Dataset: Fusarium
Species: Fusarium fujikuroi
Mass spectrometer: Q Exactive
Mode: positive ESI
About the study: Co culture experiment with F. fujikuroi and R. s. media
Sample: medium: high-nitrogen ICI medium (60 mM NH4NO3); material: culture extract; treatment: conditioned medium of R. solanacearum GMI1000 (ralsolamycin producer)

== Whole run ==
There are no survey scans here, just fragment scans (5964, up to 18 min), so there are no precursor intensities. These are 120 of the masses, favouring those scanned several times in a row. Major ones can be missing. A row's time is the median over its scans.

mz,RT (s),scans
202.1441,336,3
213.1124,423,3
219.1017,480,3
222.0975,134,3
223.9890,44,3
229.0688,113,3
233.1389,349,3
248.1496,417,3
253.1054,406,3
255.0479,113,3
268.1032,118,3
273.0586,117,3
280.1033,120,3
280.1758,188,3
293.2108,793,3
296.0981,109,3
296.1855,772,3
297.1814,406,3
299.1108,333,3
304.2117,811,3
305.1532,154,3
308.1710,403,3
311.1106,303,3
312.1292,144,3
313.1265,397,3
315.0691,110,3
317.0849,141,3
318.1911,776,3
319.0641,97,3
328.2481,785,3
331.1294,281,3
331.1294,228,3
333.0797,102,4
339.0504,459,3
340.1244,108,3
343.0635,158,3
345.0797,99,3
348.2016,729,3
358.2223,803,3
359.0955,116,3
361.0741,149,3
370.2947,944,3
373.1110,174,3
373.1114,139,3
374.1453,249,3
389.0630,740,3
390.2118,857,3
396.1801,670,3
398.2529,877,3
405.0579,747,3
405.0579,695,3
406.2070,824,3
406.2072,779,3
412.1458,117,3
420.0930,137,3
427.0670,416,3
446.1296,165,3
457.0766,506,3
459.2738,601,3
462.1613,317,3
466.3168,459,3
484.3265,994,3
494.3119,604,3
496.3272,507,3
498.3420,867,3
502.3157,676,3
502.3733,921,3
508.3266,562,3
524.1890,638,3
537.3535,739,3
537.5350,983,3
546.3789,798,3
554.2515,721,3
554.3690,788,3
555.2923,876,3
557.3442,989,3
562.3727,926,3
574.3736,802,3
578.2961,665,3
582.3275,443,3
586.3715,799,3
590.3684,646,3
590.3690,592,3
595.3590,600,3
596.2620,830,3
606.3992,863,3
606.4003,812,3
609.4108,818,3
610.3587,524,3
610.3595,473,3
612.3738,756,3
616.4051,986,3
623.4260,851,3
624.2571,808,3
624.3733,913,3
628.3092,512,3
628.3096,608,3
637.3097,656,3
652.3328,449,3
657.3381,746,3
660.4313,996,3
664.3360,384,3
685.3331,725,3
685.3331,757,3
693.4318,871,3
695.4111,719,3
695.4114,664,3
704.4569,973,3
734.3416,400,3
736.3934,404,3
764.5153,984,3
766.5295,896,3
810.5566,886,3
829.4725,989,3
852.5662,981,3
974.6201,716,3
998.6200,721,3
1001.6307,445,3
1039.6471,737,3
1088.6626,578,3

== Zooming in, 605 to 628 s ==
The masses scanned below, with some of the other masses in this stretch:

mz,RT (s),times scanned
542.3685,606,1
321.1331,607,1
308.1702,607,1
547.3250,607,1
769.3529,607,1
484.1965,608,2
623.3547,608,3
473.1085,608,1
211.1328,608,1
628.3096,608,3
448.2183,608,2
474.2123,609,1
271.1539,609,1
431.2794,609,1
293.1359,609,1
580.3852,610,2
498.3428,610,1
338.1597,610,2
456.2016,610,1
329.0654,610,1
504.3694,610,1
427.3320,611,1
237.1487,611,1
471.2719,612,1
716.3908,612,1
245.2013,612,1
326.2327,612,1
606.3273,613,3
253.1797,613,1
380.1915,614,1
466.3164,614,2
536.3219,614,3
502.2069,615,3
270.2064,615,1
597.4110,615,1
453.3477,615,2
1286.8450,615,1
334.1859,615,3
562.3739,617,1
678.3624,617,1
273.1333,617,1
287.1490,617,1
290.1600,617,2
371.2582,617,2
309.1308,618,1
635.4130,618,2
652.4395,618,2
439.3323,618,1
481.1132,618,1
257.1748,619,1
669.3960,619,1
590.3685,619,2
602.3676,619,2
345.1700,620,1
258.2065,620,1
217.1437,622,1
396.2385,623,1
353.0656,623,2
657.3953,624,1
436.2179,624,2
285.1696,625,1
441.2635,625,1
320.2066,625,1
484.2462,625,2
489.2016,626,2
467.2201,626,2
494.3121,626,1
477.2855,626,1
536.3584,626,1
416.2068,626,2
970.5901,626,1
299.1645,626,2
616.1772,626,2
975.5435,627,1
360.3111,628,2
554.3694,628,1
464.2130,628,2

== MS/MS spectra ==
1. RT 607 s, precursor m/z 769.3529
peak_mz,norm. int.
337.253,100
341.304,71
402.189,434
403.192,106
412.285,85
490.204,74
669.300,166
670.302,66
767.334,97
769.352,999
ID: Unassigned.

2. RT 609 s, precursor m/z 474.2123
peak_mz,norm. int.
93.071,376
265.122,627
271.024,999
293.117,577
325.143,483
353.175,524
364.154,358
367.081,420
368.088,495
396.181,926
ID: C25H32NO8+; most likely C25H31NO8 as [M+H]+. No structure assigned. Confidence 0.94.
Peak formulas, by exact mass:
- 396.181 C23H26NO5+
- 364.154 C22H22NO4+
- 353.175 C22H25O4+
- 325.143 C20H21O4+
- 265.122 C18H17O2+
- 93.071 C7H9+

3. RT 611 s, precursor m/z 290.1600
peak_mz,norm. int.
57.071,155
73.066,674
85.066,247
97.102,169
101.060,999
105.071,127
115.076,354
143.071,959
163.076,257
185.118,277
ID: C13H24NO6+; most likely C13H20O6 as [M+NH4]+. No structure assigned. Confidence 0.93.
Peak formulas, by exact mass:
- 185.118 C10H17O3+
- 163.076 C10H11O2+
- 115.076 C6H11O2+
- 105.071 C8H9+
- 101.060 C5H9O2+
- 97.102 C7H13+
- 85.066 C5H9O+
- 73.066 C4H9O+
- 57.071 C4H9+

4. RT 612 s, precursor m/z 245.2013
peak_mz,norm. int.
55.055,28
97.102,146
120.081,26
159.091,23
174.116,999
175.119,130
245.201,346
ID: Ion formula C16H25N2+; adduct and structure open. Confidence 0.94.
Peak formulas, by exact mass:
- 245.201 C16H25N2+ precursor
- 174.116 C11H14N2+•
- 97.102 C7H13+

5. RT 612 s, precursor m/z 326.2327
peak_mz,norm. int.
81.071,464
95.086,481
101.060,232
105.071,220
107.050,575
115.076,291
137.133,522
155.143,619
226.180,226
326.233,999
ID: C18H32NO4+; most likely C18H31NO4 as [M+H]+. No structure assigned. Confidence 0.83.
Peak formulas, by exact mass:
- 326.233 C18H32NO4+ precursor
- 226.180 C13H24NO2+
- 155.143 C10H19O+
- 137.133 C10H17+
- 115.076 C6H11O2+
- 107.050 C7H7O+
- 105.071 C8H9+
- 101.060 C5H9O2+
- 95.086 C7H11+
- 81.071 C6H9+

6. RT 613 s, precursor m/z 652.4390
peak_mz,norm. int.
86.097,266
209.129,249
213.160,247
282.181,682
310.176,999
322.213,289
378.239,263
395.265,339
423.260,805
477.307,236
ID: C32H58N7O7+; most likely C32H54N6O7 as [M+NH4]+. No structure assigned. Confidence 0.77.
Peak formulas, by exact mass:
- 310.176 C15H24N3O4+
- 282.181 C14H24N3O3+
- 213.160 C11H21N2O2+
- 209.129 C11H17N2O2+
- 86.097 C5H12N+

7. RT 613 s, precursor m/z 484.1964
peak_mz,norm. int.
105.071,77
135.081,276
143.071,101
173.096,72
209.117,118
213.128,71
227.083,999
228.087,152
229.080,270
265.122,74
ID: C26H30NO8+; most likely C26H29NO8 as [M+H]+. No structure assigned.

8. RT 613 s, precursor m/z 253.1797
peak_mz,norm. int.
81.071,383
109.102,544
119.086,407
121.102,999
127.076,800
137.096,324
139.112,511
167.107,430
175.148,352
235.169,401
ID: C15H25O3+; most likely C15H24O3 as [M+H]+. No structure assigned. Confidence 0.92.
Ranked candidates for C15H24O3 [M+H]+:
- 0.15 tricinonoic acid, C=C(C=CC(CCC(C)=O)C(C)C)CCC(=O)O
- 0.08 7-methylidene-10-oxo-4-propan-2-ylundec-5-enoic acid, C=C(C=CC(CCC(=O)O)C(C)C)CCC(C)=O
- 0.77 not listed
Peak formulas, by exact mass:
- 235.169 C15H23O2+
- 175.148 C13H19+
- 167.107 C10H15O2+
- 139.112 C9H15O+
- 137.096 C9H13O+
- 127.076 C7H11O2+
- 121.102 C9H13+
- 119.086 C9H11+
- 109.102 C8H13+
- 81.071 C6H9+

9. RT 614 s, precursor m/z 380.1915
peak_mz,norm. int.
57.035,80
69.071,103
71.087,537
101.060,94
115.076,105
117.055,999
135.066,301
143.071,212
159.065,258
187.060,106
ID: By mass alone: 117.055 C5H9O3+, 115.076 C6H11O2+, 101.060 C5H9O2+.

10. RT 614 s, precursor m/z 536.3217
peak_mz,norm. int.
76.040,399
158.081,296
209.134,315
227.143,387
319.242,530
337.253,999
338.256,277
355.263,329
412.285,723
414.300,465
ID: No annotation.

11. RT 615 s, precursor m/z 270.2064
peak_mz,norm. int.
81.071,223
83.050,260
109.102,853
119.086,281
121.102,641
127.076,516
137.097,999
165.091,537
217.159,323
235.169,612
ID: Appears at about the same time as scan 8, and together they fit one molecule, C15H24O3, as [M+H]+ there and [M+NH4]+ here. The ion is then C15H28NO3+.
Peak formulas, by exact mass:
- 235.169 C15H23O2+
- 217.159 C15H21O+
- 137.097 C9H13O+
- 127.076 C7H11O2+
- 121.102 C9H13+
- 119.086 C9H11+
- 109.102 C8H13+
- 83.050 C5H7O+
- 81.071 C6H9+

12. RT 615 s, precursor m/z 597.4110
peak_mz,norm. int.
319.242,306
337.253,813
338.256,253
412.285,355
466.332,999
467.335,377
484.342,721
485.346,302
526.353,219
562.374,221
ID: C32H57N2O8+; most likely C32H53NO8 as [M+NH4]+. No structure assigned. Confidence 0.94. Likely class: Steroids and steroid derivatives.
Peak formulas, by exact mass:
- 562.374 C32H52NO7+
- 526.353 C32H48NO5+
- 484.342 C30H46NO4+
- 466.332 C30H44NO3+
- 412.285 C23H40O6+•
- 319.242 C24H31+

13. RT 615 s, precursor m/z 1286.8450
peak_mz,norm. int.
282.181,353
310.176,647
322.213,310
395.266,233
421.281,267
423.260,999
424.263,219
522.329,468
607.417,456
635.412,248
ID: Elutes with scan 6, and the two masses fit one molecule, C32H54N6O7, as [M+NH4]+ there and [2M+NH4]+ here. So this ion is probably C64H112N13O14+.

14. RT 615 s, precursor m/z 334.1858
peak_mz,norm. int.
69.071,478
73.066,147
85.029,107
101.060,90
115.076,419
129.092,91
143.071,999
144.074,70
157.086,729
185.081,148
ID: C15H28NO7+; most likely C15H24O7 as [M+NH4]+. No structure assigned. Confidence 0.86.
Peak formulas, by exact mass:
- 185.081 C9H13O4+
- 157.086 C8H13O3+
- 129.092 C7H13O2+
- 115.076 C6H11O2+
- 101.060 C5H9O2+
- 85.029 C4H5O2+
- 73.066 C4H9O+
- 69.071 C5H9+

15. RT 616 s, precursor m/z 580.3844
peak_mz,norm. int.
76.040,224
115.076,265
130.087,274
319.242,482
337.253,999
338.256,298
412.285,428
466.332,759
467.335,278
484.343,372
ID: C32H54NO8+; most likely C32H53NO8 as [M+H]+. No structure assigned. Confidence 0.97. Likely class: Steroids and steroid derivatives.
Peak formulas, by exact mass:
- 484.343 C30H46NO4+
- 466.332 C30H44NO3+
- 412.285 C23H40O6+•
- 130.087 C6H12NO2+
- 115.076 C6H11O2+
- 76.040 C2H6NO2+

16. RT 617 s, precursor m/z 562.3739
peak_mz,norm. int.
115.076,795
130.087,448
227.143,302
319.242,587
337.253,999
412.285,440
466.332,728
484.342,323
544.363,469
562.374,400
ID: Elutes with scan 12, and together they fit one molecule, C32H53NO8, as [M+NH4]+ there and [M+H-H2O]+ here. So this ion is probably C32H52NO7+.
Peak formulas, by exact mass:
- 562.374 C32H52NO7+ precursor
- 544.363 C32H50NO6+
- 466.332 C30H44NO3+
- 412.285 C26H38NO3+
- 337.253 C24H33O+
- 227.143 C16H19O+
- 130.087 C6H12NO2+
- 115.076 C6H11O2+

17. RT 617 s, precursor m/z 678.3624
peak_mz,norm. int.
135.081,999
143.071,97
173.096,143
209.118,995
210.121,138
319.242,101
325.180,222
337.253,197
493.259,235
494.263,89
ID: Tentatively CC(C)(c1ccc(OCC(O)CO)cc1)c1ccc(OCC(O)COc2ccc(C(C)(C)c3ccc(OCC(O)CO)cc3)cc2)cc1 (C39H48O9, [M+NH4]+). Confidence 0.53. Likely class: Benzene and substituted derivatives.
Ranked candidates for C39H48O9 [M+NH4]+:
- 0.53 CC(C)(c1ccc(OCC(O)CO)cc1)c1ccc(OCC(O)COc2ccc(C(C)(C)c3ccc(OCC(O)CO)cc3)cc2)cc1
- 0.09 COC(O)COc1ccc(C(C)(C)c2ccc(OCC(O)COc3ccc(C(C)(C)c4ccc(OCC(O)OC)cc4)cc3)cc2)cc1
- 0.38 not listed
Peak formulas, by exact mass:
- 493.259 C30H37O6+
- 337.253 C24H33O+
- 325.180 C21H25O3+
- 319.242 C24H31+
- 209.118 C12H17O3+
- 173.096 C12H13O+
- 135.081 C9H11O+

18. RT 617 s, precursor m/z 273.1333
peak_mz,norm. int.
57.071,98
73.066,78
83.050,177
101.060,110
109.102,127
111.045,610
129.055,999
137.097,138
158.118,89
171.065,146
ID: C13H21O6+; most likely C13H20O6 as [M+H]+. No structure assigned. Confidence 0.85.
Peak formulas, by exact mass:
- 171.065 C8H11O4+
- 137.097 C9H13O+
- 129.055 C6H9O3+
- 111.045 C6H7O2+
- 109.102 C8H13+
- 101.060 C5H9O2+
- 83.050 C5H7O+
- 73.066 C4H9O+
- 57.071 C4H9+

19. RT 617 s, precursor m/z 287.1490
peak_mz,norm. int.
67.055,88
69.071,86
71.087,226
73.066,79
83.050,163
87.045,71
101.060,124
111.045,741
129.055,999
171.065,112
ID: Tentative composition C14H23O6+. Confidence 0.82.
Peak formulas, by exact mass:
- 171.065 C8H11O4+
- 129.055 C6H9O3+
- 111.045 C6H7O2+
- 101.060 C5H9O2+
- 87.045 C4H7O2+
- 83.050 C5H7O+
- 73.066 C4H9O+
- 71.087 C5H11+
- 69.071 C5H9+
- 67.055 C5H7+

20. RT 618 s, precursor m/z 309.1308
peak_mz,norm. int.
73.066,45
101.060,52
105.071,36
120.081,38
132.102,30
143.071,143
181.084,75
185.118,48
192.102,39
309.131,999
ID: By mass alone: 132.102 C6H14NO2+, 120.081 C8H10N+, 105.071 C8H9+, 101.060 C5H9O2+. Commonly read as 120.081 (phenylalanine immonium), though other structures fit.

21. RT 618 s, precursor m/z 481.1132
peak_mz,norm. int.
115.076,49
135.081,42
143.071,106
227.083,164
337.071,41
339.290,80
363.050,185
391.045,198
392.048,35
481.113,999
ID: By mass alone: 135.081 C9H11O+, 115.076 C6H11O2+.

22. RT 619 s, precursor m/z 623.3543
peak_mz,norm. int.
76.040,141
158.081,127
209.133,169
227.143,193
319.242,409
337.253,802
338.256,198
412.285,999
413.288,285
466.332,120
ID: Formula candidates: C32H51N2O10+, score 0.10.

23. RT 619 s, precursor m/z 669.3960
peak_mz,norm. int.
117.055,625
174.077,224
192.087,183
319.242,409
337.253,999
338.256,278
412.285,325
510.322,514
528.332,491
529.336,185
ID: C34H57N2O11+; most likely C34H53NO11 as [M+NH4]+. No structure assigned. Confidence 0.83.
Peak formulas, by exact mass:
- 528.332 C31H46NO6+
- 510.322 C31H44NO5+
- 412.285 C26H38NO3+
- 337.253 C24H33O+
- 319.242 C24H31+
- 192.087 C7H14NO5+
- 174.077 C7H12NO4+
- 117.055 C5H9O3+

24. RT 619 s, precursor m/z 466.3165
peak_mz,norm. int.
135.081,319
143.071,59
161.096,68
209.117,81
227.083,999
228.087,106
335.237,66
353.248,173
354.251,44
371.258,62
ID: Tentative composition C26H44NO6+. A better scan would help confirm this.

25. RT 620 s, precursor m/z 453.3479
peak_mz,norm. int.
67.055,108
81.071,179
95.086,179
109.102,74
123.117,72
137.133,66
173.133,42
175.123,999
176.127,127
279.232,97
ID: Tentative composition C29H45N2O2+. Confidence 0.82.
Peak formulas, by exact mass:
- 279.232 C18H31O2+
- 175.123 C11H15N2+
- 173.133 C13H17+
- 137.133 C10H17+
- 123.117 C9H15+
- 109.102 C8H13+
- 95.086 C7H11+
- 81.071 C6H9+
- 67.055 C5H7+

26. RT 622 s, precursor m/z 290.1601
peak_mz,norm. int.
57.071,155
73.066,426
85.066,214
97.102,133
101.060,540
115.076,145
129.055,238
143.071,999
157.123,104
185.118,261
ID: C13H24NO6+; most likely C13H20O6 as [M+NH4]+. No structure assigned. Confidence 0.85.
Peak formulas, by exact mass:
- 185.118 C10H17O3+
- 157.123 C9H17O2+
- 129.055 C6H9O3+
- 115.076 C6H11O2+
- 101.060 C5H9O2+
- 97.102 C7H13+
- 85.066 C5H9O+
- 73.066 C4H9O+
- 57.071 C4H9+

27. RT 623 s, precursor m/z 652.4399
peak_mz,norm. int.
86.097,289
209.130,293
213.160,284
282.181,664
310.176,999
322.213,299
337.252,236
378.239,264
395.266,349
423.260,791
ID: C32H58N7O7+; most likely C32H54N6O7 as [M+NH4]+. No structure assigned. Confidence 0.77.
Peak formulas, by exact mass:
- 378.239 C20H32N3O4+
- 322.213 C17H28N3O3+
- 310.176 C15H24N3O4+
- 282.181 C14H24N3O3+
- 213.160 C11H21N2O2+
- 209.130 C11H17N2O2+
- 86.097 C5H12N+

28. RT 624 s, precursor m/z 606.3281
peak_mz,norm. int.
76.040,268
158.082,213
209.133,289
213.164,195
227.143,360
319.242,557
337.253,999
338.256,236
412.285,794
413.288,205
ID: Tentative composition C32H48NO10+. Confidence 0.55.
Peak formulas, by exact mass:
- 412.285 C26H38NO3+
- 337.253 C24H33O+
- 319.242 C24H31+
- 227.143 C16H19O+
- 213.164 C16H21+
- 209.133 C16H17+
- 158.082 C7H12NO3+
- 76.040 C2H6NO2+

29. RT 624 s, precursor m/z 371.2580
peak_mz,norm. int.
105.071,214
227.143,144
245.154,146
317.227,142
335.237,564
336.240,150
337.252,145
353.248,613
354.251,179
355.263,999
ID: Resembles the [M+H]+ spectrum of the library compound (CC(CCC(=O)OCC#CCO)C1CCC2C3CCC4CC(=O)CCC4(C)C3CC(O)C12C, m/z 459.3105); the precursor differs by -C4H8O2. Ion C24H35O3+, neutral C24H34O3. The formula is firmer than the structure.
Peak formulas, by exact mass:
- 353.248 C24H33O2+
- 335.237 C24H31O+
- 227.143 C16H19O+
- 105.071 C8H9+

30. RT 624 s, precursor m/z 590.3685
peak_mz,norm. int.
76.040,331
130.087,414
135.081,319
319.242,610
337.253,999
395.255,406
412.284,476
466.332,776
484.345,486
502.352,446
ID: C33H52NO8+; most likely C33H51NO8 as [M+H]+. No structure assigned. Confidence 0.86. Likely class: Steroids and steroid derivatives.
Ranked candidates for C33H51NO8 [M+H]+:
- 0.10 CC(CCC(=O)NCC(=O)O)C1CCC2C3C(=O)CC4CC(OC(=O)CCCCCC(=O)O)CCC4(C)C3CCC12C (in silico)
- 0.90 not listed
Peak formulas, by exact mass:
- 484.345 C30H46NO4+
- 466.332 C30H44NO3+
- 337.253 C24H33O+
- 319.242 C24H31+
- 135.081 C9H11O+
- 130.087 C6H12NO2+
- 76.040 C2H6NO2+

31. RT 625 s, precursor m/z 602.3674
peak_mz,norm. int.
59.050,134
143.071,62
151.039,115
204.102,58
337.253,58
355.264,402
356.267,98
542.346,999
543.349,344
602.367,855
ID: Appears at about the same time as scan 12, and together they fit one molecule, C32H53NO8, as [M+NH4]+ there and [M+Na]+ here. So this ion is probably C32H53NNaO8+.
Peak formulas, by exact mass:
- 602.367 C32H53NNaO8+ precursor
- 542.346 C30H49NNaO6+
- 355.264 C24H35O2+
- 337.253 C24H33O+
- 204.102 C12H14NO2+
- 151.039 C8H7O3+
- 59.050 C3H7O+

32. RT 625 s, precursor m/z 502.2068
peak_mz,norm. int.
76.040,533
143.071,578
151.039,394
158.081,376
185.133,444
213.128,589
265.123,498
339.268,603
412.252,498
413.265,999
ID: C26H32NO9+; most likely C26H31NO9 as [M+H]+. No structure assigned. Confidence 0.78.
Peak formulas, by exact mass:
- 265.123 C18H17O2+
- 213.128 C15H17O+
- 185.133 C14H17+
- 158.081 C7H12NO3+
- 151.039 C8H7O3+
- 76.040 C2H6NO2+

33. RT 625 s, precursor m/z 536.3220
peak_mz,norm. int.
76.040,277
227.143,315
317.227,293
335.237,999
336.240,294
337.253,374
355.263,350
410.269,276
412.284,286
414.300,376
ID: No annotation.

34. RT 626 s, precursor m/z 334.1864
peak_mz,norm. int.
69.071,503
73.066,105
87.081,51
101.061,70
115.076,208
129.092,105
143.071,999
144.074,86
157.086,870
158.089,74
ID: C15H28NO7+; most likely C15H24O7 as [M+NH4]+. No structure assigned. Confidence 0.85.
Peak formulas, by exact mass:
- 157.086 C8H13O3+
- 129.092 C7H13O2+
- 115.076 C6H11O2+
- 101.061 C5H9O2+
- 87.081 C5H11O+
- 73.066 C4H9O+
- 69.071 C5H9+

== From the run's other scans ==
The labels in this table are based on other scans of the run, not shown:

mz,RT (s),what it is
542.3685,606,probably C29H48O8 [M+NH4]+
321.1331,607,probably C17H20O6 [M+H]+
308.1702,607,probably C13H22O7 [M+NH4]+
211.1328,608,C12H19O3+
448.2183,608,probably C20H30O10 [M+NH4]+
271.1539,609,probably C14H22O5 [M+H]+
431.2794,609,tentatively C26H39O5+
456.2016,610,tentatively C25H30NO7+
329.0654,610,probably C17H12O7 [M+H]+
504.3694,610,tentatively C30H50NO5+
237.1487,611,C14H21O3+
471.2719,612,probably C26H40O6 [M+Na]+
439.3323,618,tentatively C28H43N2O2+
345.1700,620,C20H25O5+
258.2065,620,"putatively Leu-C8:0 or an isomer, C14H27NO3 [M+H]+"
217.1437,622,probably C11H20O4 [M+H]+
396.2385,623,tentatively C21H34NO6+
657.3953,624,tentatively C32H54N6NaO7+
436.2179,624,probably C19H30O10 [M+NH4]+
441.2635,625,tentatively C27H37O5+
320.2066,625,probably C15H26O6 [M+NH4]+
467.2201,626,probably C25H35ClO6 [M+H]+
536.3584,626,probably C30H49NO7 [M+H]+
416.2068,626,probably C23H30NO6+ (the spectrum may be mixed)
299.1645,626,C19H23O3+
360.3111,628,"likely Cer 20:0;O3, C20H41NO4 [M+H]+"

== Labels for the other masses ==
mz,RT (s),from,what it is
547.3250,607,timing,probably [M+Na]+ of the molecule that gives 542.3685 (C29H48O8)
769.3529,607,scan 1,no label
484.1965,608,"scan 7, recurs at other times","probably C26H29NO8 [M+H]+ (perhaps background, or a peak's tail)"
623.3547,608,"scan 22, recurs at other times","no label (perhaps background, or a peak's tail)"
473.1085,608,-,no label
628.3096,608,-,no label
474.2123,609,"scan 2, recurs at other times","probably C25H31NO8 [M+H]+ (perhaps background, or a peak's tail)"
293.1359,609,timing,probably [M+Na]+ of the molecule that gives 271.1539 (C14H22O5)
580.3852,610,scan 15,probably C32H53NO8 [M+H]+
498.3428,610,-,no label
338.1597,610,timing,probably [M+NH4]+ of the molecule that gives 321.1331 (C17H20O6)
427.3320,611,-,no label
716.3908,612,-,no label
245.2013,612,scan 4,C16H25N2+
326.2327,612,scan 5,probably C18H31NO4 [M+H]+
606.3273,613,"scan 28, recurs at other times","tentatively C32H48NO10+ (perhaps background, or a peak's tail)"
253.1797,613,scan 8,probably C15H24O3 [M+H]+
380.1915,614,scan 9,no label
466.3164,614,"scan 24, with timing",probably [M+NH4]+ of the molecule that gives 471.2719 (C26H40O6)
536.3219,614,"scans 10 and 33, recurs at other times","no label (perhaps background, or a peak's tail)"
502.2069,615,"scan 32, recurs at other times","probably C26H31NO9 [M+H]+ (perhaps background, or a peak's tail)"
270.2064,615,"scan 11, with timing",probably [M+NH4]+ of the molecule that gives 253.1797 (C15H24O3)
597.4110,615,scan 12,probably C32H53NO8 [M+NH4]+
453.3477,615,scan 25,tentatively C29H45N2O2+
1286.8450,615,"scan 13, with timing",probably [2M+NH4]+ of the molecule that gives 652.4395 (C32H54N6O7)
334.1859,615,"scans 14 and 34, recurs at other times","probably C15H24O7 [M+NH4]+ (perhaps background, or a peak's tail)"
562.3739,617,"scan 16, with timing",probably [M+H-H2O]+ of the molecule that gives 597.4110 (C32H53NO8)
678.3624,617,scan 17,"tentatively CC(C)(c1ccc(OCC(O)CO)cc1)c1ccc(OCC(O)COc2ccc(C(C)(C)c3ccc(OCC(O)CO)cc3)cc2)cc1, C39H48O9 [M+NH4]+, usually a lab contaminant"
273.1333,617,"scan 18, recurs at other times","probably C13H20O6 [M+H]+ (perhaps background, or a peak's tail)"
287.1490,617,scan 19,tentatively C14H23O6+
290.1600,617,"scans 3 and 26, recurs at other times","probably C13H20O6 [M+NH4]+ (perhaps background, or a peak's tail)"
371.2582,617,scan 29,probably C24H34O3 [M+H]+
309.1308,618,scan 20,no label
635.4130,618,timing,probably [M+H]+ of the molecule that gives 652.4395 (C32H54N6O7)
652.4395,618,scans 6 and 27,probably C32H54N6O7 [M+NH4]+
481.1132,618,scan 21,no label
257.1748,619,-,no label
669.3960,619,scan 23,probably C34H53NO11 [M+NH4]+
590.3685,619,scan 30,probably C33H51NO8 [M+H]+
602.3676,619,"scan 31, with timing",probably [M+Na]+ of the molecule that gives 597.4110 (C32H53NO8)
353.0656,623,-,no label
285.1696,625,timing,probably [M+H-H2O]+ of the molecule that gives 320.2066 (C15H26O6)
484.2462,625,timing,probably [M+NH4]+ of the molecule that gives 467.2201 (C25H35ClO6)
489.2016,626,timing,probably [M+Na]+ of the molecule that gives 467.2201 (C25H35ClO6)
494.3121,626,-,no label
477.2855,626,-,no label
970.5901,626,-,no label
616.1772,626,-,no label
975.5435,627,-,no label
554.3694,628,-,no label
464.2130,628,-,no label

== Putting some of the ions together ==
- At 606 s, 2 masses probably come from one molecule, C29H48O8: 542.3685 [M+NH4]+ and 547.3250 [M+Na]+.
- At 607 s, 2 masses probably come from one molecule, C17H20O6: 321.1331 [M+H]+ and 338.1597 [M+NH4]+.
- At 609 s, 2 masses probably come from one molecule, C14H22O5: 271.1539 [M+H]+ and 293.1359 [M+Na]+.
- At 612 s, 2 masses probably come from one molecule, C26H40O6: 471.2719 [M+Na]+ and 466.3164 [M+NH4]+.
- At 613 s, 2 masses probably come from one molecule, C15H24O3: 253.1797 [M+H]+ and 270.2064 [M+NH4]+.
- At 615 s, 3 masses probably come from one molecule, C32H53NO8: 597.4110 [M+NH4]+, 602.3676 [M+Na]+ and 562.3739 [M+H-H2O]+.
- At 618 s, 3 masses probably come from one molecule, C32H54N6O7: 652.4395 [M+NH4]+, 635.4130 [M+H]+ and 1286.8450 [2M+NH4]+.
- At 625 s, 2 masses probably come from one molecule, C15H26O6: 320.2066 [M+NH4]+ and 285.1696 [M+H-H2O]+.
- At 626 s, 3 masses probably come from one molecule, C25H35ClO6: 467.2201 [M+H]+, 489.2016 [M+Na]+ and 484.2462 [M+NH4]+.